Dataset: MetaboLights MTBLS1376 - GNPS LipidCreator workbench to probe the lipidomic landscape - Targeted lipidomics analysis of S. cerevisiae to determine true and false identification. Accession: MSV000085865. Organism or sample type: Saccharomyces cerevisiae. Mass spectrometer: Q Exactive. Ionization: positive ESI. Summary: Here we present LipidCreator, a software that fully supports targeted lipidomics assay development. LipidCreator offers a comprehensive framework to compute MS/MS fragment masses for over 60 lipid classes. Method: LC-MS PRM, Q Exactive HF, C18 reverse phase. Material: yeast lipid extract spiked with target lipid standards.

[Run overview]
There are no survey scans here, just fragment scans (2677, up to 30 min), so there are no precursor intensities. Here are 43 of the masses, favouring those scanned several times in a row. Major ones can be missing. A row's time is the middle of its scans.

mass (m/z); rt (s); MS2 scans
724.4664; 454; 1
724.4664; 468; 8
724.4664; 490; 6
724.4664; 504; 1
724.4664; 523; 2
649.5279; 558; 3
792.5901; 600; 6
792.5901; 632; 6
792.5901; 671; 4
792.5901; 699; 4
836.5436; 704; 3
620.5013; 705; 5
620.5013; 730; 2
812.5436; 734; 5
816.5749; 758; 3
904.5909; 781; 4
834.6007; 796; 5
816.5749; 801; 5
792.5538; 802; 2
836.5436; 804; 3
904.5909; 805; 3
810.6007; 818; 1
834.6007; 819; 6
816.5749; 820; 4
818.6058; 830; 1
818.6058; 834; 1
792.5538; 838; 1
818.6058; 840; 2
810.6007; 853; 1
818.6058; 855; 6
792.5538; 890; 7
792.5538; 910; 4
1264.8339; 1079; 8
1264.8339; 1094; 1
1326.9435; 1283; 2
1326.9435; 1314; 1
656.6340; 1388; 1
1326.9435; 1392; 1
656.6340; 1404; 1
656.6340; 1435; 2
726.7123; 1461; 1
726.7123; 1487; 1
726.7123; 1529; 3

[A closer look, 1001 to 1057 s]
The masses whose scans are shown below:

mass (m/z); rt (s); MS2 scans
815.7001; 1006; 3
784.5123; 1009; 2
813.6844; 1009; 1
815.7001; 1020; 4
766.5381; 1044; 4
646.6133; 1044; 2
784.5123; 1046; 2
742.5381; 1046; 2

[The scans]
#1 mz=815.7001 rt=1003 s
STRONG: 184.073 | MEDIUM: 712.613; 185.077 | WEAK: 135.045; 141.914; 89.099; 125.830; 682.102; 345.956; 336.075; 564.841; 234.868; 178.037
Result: Level 3: SM 42:1;O2 | C47H95N2O6P | [M+H]+.

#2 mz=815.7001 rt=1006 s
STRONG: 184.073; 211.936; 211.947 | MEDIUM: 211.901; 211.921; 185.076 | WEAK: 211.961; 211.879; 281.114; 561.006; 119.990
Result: Level 3: SM 42:1;O2 | C47H95N2O6P | [M+H]+.

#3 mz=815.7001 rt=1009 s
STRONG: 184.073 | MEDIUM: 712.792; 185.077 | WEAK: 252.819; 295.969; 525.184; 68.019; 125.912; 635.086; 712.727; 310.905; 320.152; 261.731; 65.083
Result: Lipid: SM 42:1;O2 (C47H95N2O6P, [M+H]+).

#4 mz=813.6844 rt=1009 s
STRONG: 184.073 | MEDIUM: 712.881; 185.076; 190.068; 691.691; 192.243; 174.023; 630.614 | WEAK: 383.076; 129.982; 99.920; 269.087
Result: [M+H]+ of SM 42:2;O2, C47H93N2O6P (rule-based lipid annotation). Sum composition; the individual chains are not resolved.

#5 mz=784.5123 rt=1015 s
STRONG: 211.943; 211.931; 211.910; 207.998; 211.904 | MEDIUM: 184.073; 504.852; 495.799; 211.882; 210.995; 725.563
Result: Best ion formula, uncertain: C42H75NO10P+. Some main peaks are unassigned, so the spectrum may be mixed.

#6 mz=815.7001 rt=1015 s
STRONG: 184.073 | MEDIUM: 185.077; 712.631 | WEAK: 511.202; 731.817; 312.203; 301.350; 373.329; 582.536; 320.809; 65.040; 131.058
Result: sphingomyelin; SM 42:1;O2; C47H95N2O6P; [M+H]+.

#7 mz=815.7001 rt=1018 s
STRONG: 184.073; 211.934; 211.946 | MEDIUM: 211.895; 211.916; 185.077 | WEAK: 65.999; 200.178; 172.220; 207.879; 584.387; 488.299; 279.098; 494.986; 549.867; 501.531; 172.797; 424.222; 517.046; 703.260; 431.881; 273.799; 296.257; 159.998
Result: [M+H]+ of SM 42:1;O2, C47H95N2O6P (rule-based lipid annotation).

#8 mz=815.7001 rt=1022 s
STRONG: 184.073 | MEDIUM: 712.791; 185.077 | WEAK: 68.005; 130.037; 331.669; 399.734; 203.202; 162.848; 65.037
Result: Fragments are those of a sphingomyelin. Mass fits SM 42:1;O2, C47H95N2O6P, as [M+H]+.

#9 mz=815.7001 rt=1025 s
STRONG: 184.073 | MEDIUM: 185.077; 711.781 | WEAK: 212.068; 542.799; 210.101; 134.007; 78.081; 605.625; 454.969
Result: Assigned ions: 212.068 C6H15NO5P+, 184.073 C5H15NO4P+. Fragments are those of a sphingomyelin. Mass fits SM 42:1;O2, C47H95N2O6P, as [M+H]+.

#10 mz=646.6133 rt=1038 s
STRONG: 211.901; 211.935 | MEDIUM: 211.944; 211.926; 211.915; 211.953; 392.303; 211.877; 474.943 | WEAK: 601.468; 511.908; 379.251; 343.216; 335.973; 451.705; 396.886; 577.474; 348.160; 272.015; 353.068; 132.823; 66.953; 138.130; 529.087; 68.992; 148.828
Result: Reads as inorganic or metal-containing ion. Confidence 0.80.

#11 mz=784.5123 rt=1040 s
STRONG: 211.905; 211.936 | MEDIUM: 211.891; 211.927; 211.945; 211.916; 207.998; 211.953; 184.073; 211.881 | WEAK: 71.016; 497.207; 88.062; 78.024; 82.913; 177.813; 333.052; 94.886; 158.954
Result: Best ion formula, uncertain: C42H75NO10P+. Some main peaks are unassigned, so the spectrum may be mixed.

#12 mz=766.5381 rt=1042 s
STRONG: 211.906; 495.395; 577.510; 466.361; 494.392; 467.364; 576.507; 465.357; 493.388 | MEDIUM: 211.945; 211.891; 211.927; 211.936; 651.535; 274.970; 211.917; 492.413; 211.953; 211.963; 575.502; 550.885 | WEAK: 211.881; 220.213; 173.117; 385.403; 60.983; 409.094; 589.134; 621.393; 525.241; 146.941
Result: Fragment formulas: 621.393 C35H58O7P+, 493.388 C30H53O5+, 467.364 C28H52O3P+, 465.357 C28H49O5+, 173.117 C9H17O3+. Best ion formula, uncertain: C43H77NO8P+.

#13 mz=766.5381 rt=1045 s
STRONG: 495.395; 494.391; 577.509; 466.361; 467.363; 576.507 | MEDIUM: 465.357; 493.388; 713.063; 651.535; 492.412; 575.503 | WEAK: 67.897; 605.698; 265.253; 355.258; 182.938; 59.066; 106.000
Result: Fragment formulas: 575.503 C37H67O4+, 493.388 C30H53O5+, 465.357 C28H49O5+. Best ion formula, uncertain: C43H77NO8P+.

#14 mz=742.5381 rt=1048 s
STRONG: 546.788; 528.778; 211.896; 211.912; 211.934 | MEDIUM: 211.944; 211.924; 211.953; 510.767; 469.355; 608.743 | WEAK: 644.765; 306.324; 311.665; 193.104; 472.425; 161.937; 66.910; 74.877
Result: Best ion formula, uncertain: C41H77NO8P+. Some main peaks are unassigned, so the spectrum may be mixed.

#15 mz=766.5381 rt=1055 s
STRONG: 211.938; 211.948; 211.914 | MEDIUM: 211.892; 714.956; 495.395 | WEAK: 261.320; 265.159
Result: Best ion formula, uncertain: C43H77NO8P+. This scan alone may not settle the call. Some main peaks are unassigned, so the spectrum may be mixed.

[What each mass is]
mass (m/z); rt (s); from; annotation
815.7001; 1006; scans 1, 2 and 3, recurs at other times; SM 42:1;O2, C47H95N2O6P [M+H]+ (perhaps background, or a peak's tail)
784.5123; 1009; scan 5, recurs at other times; tentatively C42H75NO10P+ (the spectrum may be mixed) (perhaps background, or a peak's tail)
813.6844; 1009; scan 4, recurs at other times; SM 42:2;O2, C47H93N2O6P [M+H]+ (perhaps background, or a peak's tail)
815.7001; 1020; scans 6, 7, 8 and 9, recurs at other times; SM 42:1;O2, C47H95N2O6P [M+H]+ (perhaps background, or a peak's tail)
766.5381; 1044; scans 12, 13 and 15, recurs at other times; tentatively C43H77NO8P+ (perhaps background, or a peak's tail)
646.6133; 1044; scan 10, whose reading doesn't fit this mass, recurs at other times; no label (perhaps background, or a peak's tail)
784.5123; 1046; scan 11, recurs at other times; tentatively C42H75NO10P+ (the spectrum may be mixed) (perhaps background, or a peak's tail)
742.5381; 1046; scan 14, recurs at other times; tentatively C41H77NO8P+ (the spectrum may be mixed) (perhaps background, or a peak's tail)